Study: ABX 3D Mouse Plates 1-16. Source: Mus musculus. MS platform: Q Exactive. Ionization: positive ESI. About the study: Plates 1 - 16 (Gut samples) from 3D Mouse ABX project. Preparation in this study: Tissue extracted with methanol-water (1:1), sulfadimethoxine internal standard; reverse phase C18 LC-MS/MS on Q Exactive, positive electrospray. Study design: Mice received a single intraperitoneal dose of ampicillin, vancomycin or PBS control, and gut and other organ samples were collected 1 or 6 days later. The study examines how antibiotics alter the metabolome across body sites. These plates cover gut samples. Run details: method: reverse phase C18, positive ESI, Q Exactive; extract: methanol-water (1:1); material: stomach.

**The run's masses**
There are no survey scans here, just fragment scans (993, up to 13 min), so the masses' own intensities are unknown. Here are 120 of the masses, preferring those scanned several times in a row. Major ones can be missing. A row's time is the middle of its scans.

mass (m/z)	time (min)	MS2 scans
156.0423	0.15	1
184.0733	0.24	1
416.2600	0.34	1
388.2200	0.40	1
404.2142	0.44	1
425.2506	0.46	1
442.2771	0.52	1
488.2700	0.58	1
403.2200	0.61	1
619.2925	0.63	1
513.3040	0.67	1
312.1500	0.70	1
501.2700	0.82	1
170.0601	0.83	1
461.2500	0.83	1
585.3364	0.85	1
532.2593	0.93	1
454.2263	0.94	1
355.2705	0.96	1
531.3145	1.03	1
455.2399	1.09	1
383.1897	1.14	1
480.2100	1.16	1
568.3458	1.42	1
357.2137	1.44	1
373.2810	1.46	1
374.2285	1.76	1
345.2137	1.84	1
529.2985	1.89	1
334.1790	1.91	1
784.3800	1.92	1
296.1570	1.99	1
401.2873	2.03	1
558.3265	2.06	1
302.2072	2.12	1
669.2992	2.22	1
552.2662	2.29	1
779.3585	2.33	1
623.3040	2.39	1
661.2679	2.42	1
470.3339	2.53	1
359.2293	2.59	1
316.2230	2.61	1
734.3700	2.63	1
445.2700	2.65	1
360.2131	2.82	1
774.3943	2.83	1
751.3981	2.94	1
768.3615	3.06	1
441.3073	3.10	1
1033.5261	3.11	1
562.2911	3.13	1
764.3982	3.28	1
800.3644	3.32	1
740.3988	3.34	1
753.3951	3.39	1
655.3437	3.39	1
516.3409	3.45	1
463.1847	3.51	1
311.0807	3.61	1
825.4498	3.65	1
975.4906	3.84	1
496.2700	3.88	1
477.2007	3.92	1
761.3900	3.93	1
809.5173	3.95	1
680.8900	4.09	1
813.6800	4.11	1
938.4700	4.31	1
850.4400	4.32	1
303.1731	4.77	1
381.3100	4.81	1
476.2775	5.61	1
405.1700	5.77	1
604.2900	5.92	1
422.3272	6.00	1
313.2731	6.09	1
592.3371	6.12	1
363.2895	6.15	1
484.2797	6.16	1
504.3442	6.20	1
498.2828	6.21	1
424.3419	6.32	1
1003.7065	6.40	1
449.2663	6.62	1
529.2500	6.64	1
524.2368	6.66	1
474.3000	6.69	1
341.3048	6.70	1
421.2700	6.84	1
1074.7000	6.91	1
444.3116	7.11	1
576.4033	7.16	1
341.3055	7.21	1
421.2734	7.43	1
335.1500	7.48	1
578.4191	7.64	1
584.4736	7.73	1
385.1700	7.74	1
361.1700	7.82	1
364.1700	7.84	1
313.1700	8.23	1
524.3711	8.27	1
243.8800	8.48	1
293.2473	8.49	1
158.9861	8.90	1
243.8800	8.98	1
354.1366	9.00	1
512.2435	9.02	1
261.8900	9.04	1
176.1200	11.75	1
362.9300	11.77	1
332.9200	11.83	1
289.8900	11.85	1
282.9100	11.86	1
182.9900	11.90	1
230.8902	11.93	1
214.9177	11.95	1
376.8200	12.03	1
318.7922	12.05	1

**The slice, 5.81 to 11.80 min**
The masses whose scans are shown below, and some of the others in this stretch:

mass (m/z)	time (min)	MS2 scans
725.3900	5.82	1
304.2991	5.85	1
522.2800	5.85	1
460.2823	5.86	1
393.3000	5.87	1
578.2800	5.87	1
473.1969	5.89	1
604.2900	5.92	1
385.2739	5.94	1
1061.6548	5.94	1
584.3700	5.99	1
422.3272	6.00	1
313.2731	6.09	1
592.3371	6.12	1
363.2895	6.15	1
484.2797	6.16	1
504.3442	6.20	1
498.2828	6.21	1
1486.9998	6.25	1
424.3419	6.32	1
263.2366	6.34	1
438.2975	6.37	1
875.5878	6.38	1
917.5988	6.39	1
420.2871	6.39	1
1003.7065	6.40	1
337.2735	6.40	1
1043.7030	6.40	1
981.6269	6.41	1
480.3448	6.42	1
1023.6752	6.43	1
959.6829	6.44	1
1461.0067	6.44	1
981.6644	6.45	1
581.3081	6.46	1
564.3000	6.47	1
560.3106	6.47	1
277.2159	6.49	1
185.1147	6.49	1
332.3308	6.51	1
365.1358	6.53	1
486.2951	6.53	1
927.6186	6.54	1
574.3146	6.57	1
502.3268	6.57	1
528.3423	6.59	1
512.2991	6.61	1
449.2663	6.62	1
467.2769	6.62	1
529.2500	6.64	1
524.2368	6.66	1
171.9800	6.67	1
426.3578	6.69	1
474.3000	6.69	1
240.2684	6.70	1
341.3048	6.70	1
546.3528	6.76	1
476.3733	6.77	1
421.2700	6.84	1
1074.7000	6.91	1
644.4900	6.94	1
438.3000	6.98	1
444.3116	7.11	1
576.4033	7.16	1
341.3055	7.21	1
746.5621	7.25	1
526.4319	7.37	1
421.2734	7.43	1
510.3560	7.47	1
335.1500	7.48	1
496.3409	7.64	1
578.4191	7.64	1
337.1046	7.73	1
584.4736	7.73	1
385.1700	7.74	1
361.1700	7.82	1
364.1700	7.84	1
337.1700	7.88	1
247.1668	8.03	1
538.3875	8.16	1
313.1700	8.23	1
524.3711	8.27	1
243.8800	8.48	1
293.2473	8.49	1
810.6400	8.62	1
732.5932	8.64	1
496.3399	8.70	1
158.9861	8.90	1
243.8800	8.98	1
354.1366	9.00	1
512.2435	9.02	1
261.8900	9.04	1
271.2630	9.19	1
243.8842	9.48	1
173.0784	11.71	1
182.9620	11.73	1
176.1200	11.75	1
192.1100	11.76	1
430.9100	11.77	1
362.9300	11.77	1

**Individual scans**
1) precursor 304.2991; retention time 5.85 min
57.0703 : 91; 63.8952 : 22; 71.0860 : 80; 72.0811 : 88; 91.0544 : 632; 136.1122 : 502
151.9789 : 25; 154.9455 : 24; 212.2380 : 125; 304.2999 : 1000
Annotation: Likely formula C21H38N ([M]+, ion C21H38N+). Likely class: Benzene and substituted derivatives.
Assigned peaks:
m/z 57.0703 C4H9+
m/z 71.0860 C5H11+
m/z 72.0811 C4H10N+
m/z 91.0544 C7H7+
m/z 136.1122 C9H14N+
m/z 212.2380 C14H30N+
m/z 304.2999 precursor

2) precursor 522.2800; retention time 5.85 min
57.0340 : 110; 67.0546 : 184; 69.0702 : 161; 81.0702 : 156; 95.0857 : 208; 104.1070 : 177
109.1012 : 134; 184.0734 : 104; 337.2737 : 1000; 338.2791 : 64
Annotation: A weak lead: LPS 18:2, C24H44NO9P, [M+H]+.
Assigned peaks:
m/z 57.0340 C3H5O+
m/z 67.0546 C5H7+
m/z 69.0702 C5H9+
m/z 81.0702 C6H9+
m/z 95.0857 C7H11+
m/z 104.1070 C5H14NO+
m/z 109.1012 C8H13+
m/z 184.0734 C5H15NO4P+
m/z 337.2737 C21H37O3+

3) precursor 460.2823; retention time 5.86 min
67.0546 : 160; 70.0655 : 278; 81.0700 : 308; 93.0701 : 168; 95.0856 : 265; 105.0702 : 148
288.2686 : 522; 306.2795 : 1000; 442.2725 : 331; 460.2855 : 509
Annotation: Probably LPE O-18:4, C23H42NO6P, as [M+H]+.
Assigned peaks:
m/z 67.0546 C5H7+
m/z 70.0655 C4H8N+
m/z 81.0700 C6H9+
m/z 93.0701 C7H9+
m/z 95.0856 C7H11+
m/z 105.0702 C8H9+
m/z 288.2686 C20H34N+
m/z 306.2795 C20H36NO+
m/z 442.2725 C23H41NO5P+
m/z 460.2855 precursor

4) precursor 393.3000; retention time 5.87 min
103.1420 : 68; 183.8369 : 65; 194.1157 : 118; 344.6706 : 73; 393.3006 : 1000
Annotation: Tentative composition C24H41O4+.

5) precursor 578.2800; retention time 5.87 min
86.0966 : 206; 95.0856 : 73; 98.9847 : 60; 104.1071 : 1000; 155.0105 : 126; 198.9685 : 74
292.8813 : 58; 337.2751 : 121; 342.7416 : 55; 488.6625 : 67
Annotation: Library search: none. No confident formula. Small ions: 104.1071 C5H14NO+, 95.0856 C7H11+, 86.0966 C5H12N+.

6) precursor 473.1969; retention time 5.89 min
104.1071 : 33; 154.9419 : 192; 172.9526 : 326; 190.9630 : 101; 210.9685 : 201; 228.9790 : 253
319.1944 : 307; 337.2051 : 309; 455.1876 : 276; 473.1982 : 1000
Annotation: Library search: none. No confident formula. Losses from the precursor: H2O to 455.1876. Small ions: 104.1071 C5H14NO+.

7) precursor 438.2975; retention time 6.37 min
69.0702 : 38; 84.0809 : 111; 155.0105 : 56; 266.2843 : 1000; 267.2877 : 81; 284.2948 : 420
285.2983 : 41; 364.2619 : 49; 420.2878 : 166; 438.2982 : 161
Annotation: [M+H]+ of LPE O-16:1, C21H44NO6P; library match, given at the level the spectrum supports. Compound class: ether lysophosphatidylethanolamine.
Assigned peaks:
m/z 84.0809 C5H10N+
m/z 155.0105 C3H8O5P+
m/z 266.2843 C18H36N+
m/z 284.2948 C18H38NO+
m/z 364.2619 C18H39NO4P+
m/z 420.2878 C21H43NO5P+
m/z 438.2982 precursor

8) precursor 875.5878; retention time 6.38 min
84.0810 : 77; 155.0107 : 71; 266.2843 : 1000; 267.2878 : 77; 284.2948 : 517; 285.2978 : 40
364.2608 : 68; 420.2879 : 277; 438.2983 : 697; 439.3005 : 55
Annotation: Comes out with scan 7, and the two masses fit one molecule, C21H44NO6P, as [M+H]+ there and [2M+H]+ here. The ion is then C42H89N2O12P2+.
Assigned peaks:
m/z 84.0810 C5H10N+
m/z 155.0107 C3H8O5P+
m/z 266.2843 C18H36N+
m/z 284.2948 C18H38NO+
m/z 364.2608 C18H39NO4P+
m/z 420.2879 C21H43NO5P+
m/z 438.2983 C21H45NO6P+

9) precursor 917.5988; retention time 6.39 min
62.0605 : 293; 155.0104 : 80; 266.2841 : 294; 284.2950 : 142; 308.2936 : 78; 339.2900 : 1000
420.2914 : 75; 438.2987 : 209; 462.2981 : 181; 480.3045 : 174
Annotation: Tentative composition C44H91N2O13P2+. Another ion of the same compound would help confirm this.
Assigned peaks:
m/z 62.0605 C2H8NO+
m/z 155.0104 C3H8O5P+
m/z 266.2841 C18H36N+
m/z 284.2950 C18H38NO+
m/z 339.2900 C21H39O3+
m/z 420.2914 C28H38NO2+
m/z 438.2987 C21H45NO6P+
m/z 462.2981 C23H45NO6P+

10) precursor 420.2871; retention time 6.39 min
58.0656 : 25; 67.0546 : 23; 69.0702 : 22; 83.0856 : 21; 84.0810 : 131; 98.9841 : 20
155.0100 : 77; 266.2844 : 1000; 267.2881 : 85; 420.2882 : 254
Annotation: Appears at about the same time as scan 7, and together they fit one molecule, C21H44NO6P, as [M+H]+ there and [M+H-H2O]+ here. A weak lead: LPE O-16:1, C21H44NO6P, [M+H-H2O]+. Another ion of the same compound would help confirm this.
Assigned peaks:
m/z 84.0810 C5H10N+
m/z 155.0100 C3H8O5P+
m/z 266.2844 C18H36N+
m/z 420.2882 precursor

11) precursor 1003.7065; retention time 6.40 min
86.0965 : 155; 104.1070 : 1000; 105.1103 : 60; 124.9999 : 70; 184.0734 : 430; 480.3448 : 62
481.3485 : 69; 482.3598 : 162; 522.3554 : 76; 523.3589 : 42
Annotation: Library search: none. No confident formula. Small ions: 104.1070 C5H14NO+, 86.0965 C5H12N+.

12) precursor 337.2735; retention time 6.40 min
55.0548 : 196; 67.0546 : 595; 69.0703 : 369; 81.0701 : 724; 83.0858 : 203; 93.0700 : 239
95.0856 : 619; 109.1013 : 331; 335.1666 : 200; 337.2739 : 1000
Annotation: Probably MG 18:2, C21H38O4, as [M+H-H2O]+.
Assigned peaks:
m/z 55.0548 C4H7+
m/z 67.0546 C5H7+
m/z 69.0703 C5H9+
m/z 81.0701 C6H9+
m/z 83.0858 C6H11+
m/z 93.0700 C7H9+
m/z 95.0856 C7H11+
m/z 109.1013 C8H13+
m/z 337.2739 precursor

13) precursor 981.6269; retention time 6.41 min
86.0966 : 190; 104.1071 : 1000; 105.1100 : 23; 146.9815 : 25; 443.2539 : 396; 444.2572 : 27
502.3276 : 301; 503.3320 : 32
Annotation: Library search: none. No confident formula. Small ions: 104.1071 C5H14NO+, 86.0966 C5H12N+.

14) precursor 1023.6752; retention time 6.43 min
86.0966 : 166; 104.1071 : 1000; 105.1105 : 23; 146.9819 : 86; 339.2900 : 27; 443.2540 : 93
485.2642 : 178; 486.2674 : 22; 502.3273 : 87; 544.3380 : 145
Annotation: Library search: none. No confident formula. Small ions: 104.1071 C5H14NO+, 86.0966 C5H12N+.

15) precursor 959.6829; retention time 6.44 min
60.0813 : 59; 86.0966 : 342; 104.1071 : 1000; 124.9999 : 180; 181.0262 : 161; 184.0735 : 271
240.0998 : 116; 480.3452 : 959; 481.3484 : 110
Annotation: Tentative composition C48H101N2O12P2+.
Assigned peaks:
m/z 60.0813 C3H10N+
m/z 86.0966 C5H12N+
m/z 104.1071 C5H14NO+
m/z 124.9999 C2H6O4P+
m/z 181.0262 C5H10O5P+
m/z 184.0735 C5H15NO4P+
m/z 240.0998 C8H19NO5P+
m/z 480.3452 C24H51NO6P+

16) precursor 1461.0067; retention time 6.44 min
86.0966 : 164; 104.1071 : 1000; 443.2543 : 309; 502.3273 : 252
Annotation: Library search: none. No confident formula. Small ions: 104.1071 C5H14NO+, 86.0966 C5H12N+.

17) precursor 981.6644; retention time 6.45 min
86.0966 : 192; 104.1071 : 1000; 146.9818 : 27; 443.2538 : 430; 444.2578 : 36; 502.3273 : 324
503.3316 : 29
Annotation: Probably LPC O-16:1, C24H50NO6P, as [2M+Na]+. Another ion of the same compound would help confirm this.
Assigned peaks:
m/z 86.0966 C5H12N+
m/z 104.1071 C5H14NO+
m/z 502.3273 C24H50NNaO6P+

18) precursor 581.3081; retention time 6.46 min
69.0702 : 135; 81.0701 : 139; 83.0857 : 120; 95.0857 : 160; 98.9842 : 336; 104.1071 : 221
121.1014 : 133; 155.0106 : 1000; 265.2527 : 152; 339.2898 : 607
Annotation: A weak lead: LPI 18:1, C27H51O12P, [M+H-H2O]+.
Assigned peaks:
m/z 69.0702 C5H9+
m/z 81.0701 C6H9+
m/z 83.0857 C6H11+
m/z 95.0857 C7H11+
m/z 98.9842 H4O4P+
m/z 121.1014 C9H13+
m/z 155.0106 C3H8O5P+
m/z 265.2527 C18H33O+
m/z 339.2898 C21H39O3+

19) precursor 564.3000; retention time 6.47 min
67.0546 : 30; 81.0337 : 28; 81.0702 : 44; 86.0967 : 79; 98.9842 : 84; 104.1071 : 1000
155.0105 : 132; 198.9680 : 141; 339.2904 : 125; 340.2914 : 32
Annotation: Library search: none. No confident formula. Small ions: 104.1071 C5H14NO+, 86.0967 C5H12N+.

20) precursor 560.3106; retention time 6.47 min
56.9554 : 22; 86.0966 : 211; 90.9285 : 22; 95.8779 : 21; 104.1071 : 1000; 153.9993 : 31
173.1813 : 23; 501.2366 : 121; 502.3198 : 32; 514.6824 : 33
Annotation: Probably LPC 18:1, C26H52NO7P, as [M+K]+.
Assigned peaks:
m/z 86.0966 C5H12N+
m/z 104.1071 C5H14NO+
m/z 501.2366 C23H43KO7P+

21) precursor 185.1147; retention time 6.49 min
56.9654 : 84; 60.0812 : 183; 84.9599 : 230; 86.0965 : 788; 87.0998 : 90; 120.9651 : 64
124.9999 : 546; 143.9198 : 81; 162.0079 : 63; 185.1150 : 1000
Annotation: Likely inorganic or metal-containing ion. This scan alone may not settle the call.

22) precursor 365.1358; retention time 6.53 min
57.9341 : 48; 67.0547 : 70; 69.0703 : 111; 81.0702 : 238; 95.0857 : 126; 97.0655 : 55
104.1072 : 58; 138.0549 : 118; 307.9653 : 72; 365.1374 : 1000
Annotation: Tentative composition C20H22NaO5+.
Assigned peaks:
m/z 67.0547 C5H7+
m/z 69.0703 C5H9+
m/z 81.0702 C6H9+
m/z 95.0857 C7H11+
m/z 97.0655 C6H9O+
m/z 365.1374 precursor

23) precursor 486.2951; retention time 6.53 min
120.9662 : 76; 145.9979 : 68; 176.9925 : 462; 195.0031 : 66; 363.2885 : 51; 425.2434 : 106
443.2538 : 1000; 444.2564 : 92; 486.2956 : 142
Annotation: Lipid LPE O-18:2 (C23H46NO6P, [M+Na]+); chains and positions are not fixed.
Assigned peaks:
m/z 145.9979 C2H6NNaO3P+
m/z 176.9925 C3H7NaO5P+
m/z 195.0031 C3H9NaO6P+
m/z 363.2885 C21H40NaO3+
m/z 425.2434 C21H39NaO5P+
m/z 443.2538 C21H41NaO6P+
m/z 486.2956 precursor

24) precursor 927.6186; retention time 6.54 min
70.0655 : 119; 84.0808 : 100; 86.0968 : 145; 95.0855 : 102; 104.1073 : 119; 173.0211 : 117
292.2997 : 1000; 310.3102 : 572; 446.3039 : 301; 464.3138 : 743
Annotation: Elutes with scan 23, and the two masses fit one molecule, C23H46NO6P, as [M+Na]+ there and [2M+H]+ here. The ion is then C46H93N2O12P2+.
Assigned peaks:
m/z 70.0655 C4H8N+
m/z 84.0808 C5H10N+
m/z 86.0968 C5H12N+
m/z 95.0855 C7H11+
m/z 104.1073 C5H14NO+
m/z 173.0211 C3H10O6P+
m/z 292.2997 C20H38N+
m/z 310.3102 C20H40NO+
m/z 446.3039 C23H45NO5P+
m/z 464.3138 C23H47NO6P+

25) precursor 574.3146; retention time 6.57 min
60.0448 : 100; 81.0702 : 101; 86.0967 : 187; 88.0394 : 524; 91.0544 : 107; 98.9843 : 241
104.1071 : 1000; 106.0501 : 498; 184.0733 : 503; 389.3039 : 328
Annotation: Probably LPS 22:4, C28H48NO9P, as [M+H]+.
Assigned peaks:
m/z 60.0448 C2H6NO+
m/z 81.0702 C6H9+
m/z 86.0967 C5H12N+
m/z 88.0394 C3H6NO2+
m/z 91.0544 C7H7+
m/z 98.9843 H4O4P+
m/z 104.1071 C5H14NO+
m/z 106.0501 C3H8NO3+
m/z 184.0733 C5H15NO4P+
m/z 389.3039 C25H41O3+

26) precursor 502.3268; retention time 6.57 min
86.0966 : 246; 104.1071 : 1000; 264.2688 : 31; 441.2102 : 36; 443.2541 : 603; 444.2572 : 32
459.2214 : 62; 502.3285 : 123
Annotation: Likely formula C24H50NO6P ([M+Na]+, ion C24H50NNaO6P+). Likely class: Glycerophospholipids.
Assigned peaks:
m/z 86.0966 C5H12N+
m/z 104.1071 C5H14NO+
m/z 443.2541 C21H41NaO6P+
m/z 502.3285 precursor

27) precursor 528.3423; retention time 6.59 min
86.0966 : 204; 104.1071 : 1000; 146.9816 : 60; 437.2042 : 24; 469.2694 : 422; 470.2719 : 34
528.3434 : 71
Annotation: Probably LPC O-18:2, C26H52NO6P, as [M+Na]+.
Assigned peaks:
m/z 86.0966 C5H12N+
m/z 104.1071 C5H14NO+
m/z 146.9816 C2H5NaO4P+
m/z 469.2694 C23H43NaO6P+
m/z 528.3434 precursor

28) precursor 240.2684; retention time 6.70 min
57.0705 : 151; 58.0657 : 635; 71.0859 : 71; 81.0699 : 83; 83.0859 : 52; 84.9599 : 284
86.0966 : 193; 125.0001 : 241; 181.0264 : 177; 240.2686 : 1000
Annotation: The ion is C16H34N+.
Possible structures for C16H34N [M]+ (probability):
0.32 dimethyl-prop-2-enyl-undecylazanium, C=CC[N+](C)(C)CCCCCCCCCCC
0.68 other
Assigned peaks:
m/z 57.0705 C4H9+
m/z 58.0657 C3H8N+
m/z 71.0859 C5H11+
m/z 81.0699 C6H9+
m/z 83.0859 C6H11+
m/z 86.0966 C5H12N+
m/z 240.2686 precursor

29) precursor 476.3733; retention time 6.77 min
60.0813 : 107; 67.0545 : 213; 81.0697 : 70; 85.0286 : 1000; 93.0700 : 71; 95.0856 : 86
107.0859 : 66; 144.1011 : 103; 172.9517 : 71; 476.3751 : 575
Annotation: The ion is C29H50NO4+. Likely class: Fatty Acyls.
Assigned peaks:
m/z 60.0813 C3H10N+
m/z 67.0545 C5H7+
m/z 81.0697 C6H9+
m/z 85.0286 C4H5O2+
m/z 93.0700 C7H9+
m/z 95.0856 C7H11+
m/z 107.0859 C8H11+
m/z 144.1011 C7H14NO2+
m/z 476.3751 precursor

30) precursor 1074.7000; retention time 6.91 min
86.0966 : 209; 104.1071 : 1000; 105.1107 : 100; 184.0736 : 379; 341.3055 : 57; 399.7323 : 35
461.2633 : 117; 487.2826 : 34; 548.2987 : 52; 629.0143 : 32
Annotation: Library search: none. No confident formula. Small ions: 104.1071 C5H14NO+, 86.0966 C5H12N+.

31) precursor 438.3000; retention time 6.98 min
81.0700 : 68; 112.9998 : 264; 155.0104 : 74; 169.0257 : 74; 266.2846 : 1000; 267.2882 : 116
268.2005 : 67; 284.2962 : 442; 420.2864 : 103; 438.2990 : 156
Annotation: The ion is C21H45NO6P+.
Assigned peaks:
m/z 81.0700 C6H9+
m/z 112.9998 CH6O4P+
m/z 155.0104 C3H8O5P+
m/z 169.0257 C4H10O5P+
m/z 266.2846 C18H36N+
m/z 284.2962 C18H38NO+
m/z 420.2864 C21H43NO5P+
m/z 438.2990 precursor

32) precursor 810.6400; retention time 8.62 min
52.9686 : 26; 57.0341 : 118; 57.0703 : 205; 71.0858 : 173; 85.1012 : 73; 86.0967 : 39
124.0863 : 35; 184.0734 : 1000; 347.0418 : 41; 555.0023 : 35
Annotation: Tentative composition C47H89NO7P+. Likely class: Glycerophospholipids.
Assigned peaks:
m/z 57.0341 C3H5O+
m/z 57.0703 C4H9+
m/z 71.0858 C5H11+
m/z 85.1012 C6H13+
m/z 184.0734 C5H15NO4P+

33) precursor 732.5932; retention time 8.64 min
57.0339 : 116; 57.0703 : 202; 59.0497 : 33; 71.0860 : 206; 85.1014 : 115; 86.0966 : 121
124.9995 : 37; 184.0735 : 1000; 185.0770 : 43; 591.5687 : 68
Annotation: The ion is C41H83NO7P+. Likely class: Glycerophospholipids.
Assigned peaks:
m/z 57.0339 C3H5O+
m/z 57.0703 C4H9+
m/z 71.0860 C5H11+
m/z 85.1014 C6H13+
m/z 86.0966 C5H12N+
m/z 184.0735 C5H15NO4P+

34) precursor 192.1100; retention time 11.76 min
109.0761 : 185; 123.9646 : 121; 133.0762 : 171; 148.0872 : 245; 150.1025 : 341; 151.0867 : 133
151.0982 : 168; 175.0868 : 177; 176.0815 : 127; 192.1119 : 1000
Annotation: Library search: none. Candidate ion formulas, none certain: C8H15N3NaO+ 0.10. Small ions: 150.1025 C8H12N3+, 109.0761 C6H9N2+.

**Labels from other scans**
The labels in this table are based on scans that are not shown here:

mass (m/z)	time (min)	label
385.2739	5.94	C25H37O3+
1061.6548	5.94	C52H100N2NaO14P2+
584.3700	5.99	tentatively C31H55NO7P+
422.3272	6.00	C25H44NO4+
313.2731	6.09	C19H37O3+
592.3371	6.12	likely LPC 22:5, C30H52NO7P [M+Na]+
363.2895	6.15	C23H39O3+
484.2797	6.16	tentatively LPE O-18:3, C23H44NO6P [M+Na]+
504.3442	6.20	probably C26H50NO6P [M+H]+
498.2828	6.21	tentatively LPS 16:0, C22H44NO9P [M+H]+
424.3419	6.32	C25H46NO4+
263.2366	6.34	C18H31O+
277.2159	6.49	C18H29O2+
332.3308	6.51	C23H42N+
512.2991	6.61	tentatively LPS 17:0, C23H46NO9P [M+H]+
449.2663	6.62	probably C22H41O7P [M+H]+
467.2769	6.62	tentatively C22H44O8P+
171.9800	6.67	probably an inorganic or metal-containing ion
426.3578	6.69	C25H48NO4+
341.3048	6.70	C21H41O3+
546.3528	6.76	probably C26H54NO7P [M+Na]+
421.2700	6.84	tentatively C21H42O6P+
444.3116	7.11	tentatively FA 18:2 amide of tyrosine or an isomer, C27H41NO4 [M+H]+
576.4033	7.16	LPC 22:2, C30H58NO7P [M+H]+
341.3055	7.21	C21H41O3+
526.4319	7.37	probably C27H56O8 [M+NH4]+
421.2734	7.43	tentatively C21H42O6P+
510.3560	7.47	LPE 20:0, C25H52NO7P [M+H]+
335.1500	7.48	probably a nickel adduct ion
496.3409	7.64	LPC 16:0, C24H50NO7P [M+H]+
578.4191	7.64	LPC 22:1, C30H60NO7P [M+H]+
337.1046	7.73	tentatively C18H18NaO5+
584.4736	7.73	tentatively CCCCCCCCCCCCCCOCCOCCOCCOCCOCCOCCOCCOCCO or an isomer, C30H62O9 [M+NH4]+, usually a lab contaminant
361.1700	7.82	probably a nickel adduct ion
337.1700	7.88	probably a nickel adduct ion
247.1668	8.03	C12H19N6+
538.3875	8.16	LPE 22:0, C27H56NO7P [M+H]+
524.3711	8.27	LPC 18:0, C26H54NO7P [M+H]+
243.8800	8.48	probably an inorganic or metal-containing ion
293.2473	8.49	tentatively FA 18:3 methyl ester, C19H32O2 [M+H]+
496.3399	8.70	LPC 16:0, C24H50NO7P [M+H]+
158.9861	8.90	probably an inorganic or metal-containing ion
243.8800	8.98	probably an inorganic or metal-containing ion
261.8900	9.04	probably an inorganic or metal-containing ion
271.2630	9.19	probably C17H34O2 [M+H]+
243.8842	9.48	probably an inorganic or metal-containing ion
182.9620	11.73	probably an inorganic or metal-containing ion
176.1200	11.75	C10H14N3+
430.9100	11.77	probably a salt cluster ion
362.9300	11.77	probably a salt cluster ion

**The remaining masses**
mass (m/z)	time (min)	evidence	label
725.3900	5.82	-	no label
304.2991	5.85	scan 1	probably C21H38N [M]+
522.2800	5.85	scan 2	tentatively LPS 18:2, C24H44NO9P [M+H]+
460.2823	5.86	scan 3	likely LPE O-18:4, C23H42NO6P [M+H]+
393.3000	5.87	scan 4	tentatively C24H41O4+
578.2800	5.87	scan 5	no label
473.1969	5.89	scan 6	no label
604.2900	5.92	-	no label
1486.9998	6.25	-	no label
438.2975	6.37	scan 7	putatively LPE O-16:1, C21H44NO6P [M+H]+
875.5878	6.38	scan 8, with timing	probably [2M+H]+ of the molecule that gives 438.2975 (putatively LPE O-16:1)
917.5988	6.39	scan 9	tentatively C44H91N2O13P2+
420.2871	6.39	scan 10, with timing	probably [M+H-H2O]+ of the molecule that gives 438.2975 (putatively LPE O-16:1)
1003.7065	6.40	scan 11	no label
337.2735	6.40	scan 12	likely MG 18:2, C21H38O4 [M+H-H2O]+
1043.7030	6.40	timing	probably [2M+H]+ of the molecule that gives 560.3106 (likely LPC 18:1)
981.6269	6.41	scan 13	no label
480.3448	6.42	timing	probably [M+H]+ of the molecule that gives 981.6644 (likely LPC O-16:1)
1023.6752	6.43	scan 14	no label
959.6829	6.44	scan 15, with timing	probably [2M+H]+ of the molecule that gives 981.6644 (likely LPC O-16:1)
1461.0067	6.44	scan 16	no label
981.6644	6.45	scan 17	likely LPC O-16:1, C24H50NO6P [2M+Na]+
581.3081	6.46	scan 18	tentatively LPI 18:1, C27H51O12P [M+H-H2O]+
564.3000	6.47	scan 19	no label
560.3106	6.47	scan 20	likely LPC 18:1, C26H52NO7P [M+K]+
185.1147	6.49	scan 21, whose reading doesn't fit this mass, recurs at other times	no label (perhaps background, or a peak's tail)
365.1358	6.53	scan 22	tentatively C20H22NaO5+
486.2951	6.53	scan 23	LPE O-18:2, C23H46NO6P [M+Na]+
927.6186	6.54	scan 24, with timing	probably [2M+H]+ of the molecule that gives 486.2951 (LPE O-18:2)
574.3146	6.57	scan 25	likely LPS 22:4, C28H48NO9P [M+H]+
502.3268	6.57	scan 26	probably C24H50NO6P [M+Na]+
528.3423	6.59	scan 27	likely LPC O-18:2, C26H52NO6P [M+Na]+
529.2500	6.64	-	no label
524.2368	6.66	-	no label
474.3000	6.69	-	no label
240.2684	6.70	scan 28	C16H34N+
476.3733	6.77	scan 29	C29H50NO4+
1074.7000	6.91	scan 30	no label
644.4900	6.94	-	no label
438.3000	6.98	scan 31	C21H45NO6P+
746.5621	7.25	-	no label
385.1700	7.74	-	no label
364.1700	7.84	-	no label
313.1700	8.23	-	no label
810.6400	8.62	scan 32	tentatively C47H89NO7P+
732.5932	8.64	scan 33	C41H83NO7P+
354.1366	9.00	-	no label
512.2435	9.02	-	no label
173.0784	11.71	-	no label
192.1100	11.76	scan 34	no label

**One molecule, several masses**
- At 6.37 min, 3 masses probably come from one molecule, putatively LPE O-16:1 (C21H44NO6P): 438.2975 [M+H]+, 420.2871 [M+H-H2O]+ and 875.5878 [2M+H]+.
- At 6.45 min, 3 masses probably come from one molecule, likely LPC O-16:1 (C24H50NO6P): 981.6644 [2M+Na]+, 480.3448 [M+H]+ and 959.6829 [2M+H]+.
- At 6.47 min, 2 masses probably come from one molecule, likely LPC 18:1 (C26H52NO7P): 560.3106 [M+K]+ and 1043.7030 [2M+H]+.
- At 6.53 min, 2 masses probably come from one molecule, LPE O-18:2 (C23H46NO6P): 486.2951 [M+Na]+ and 927.6186 [2M+H]+.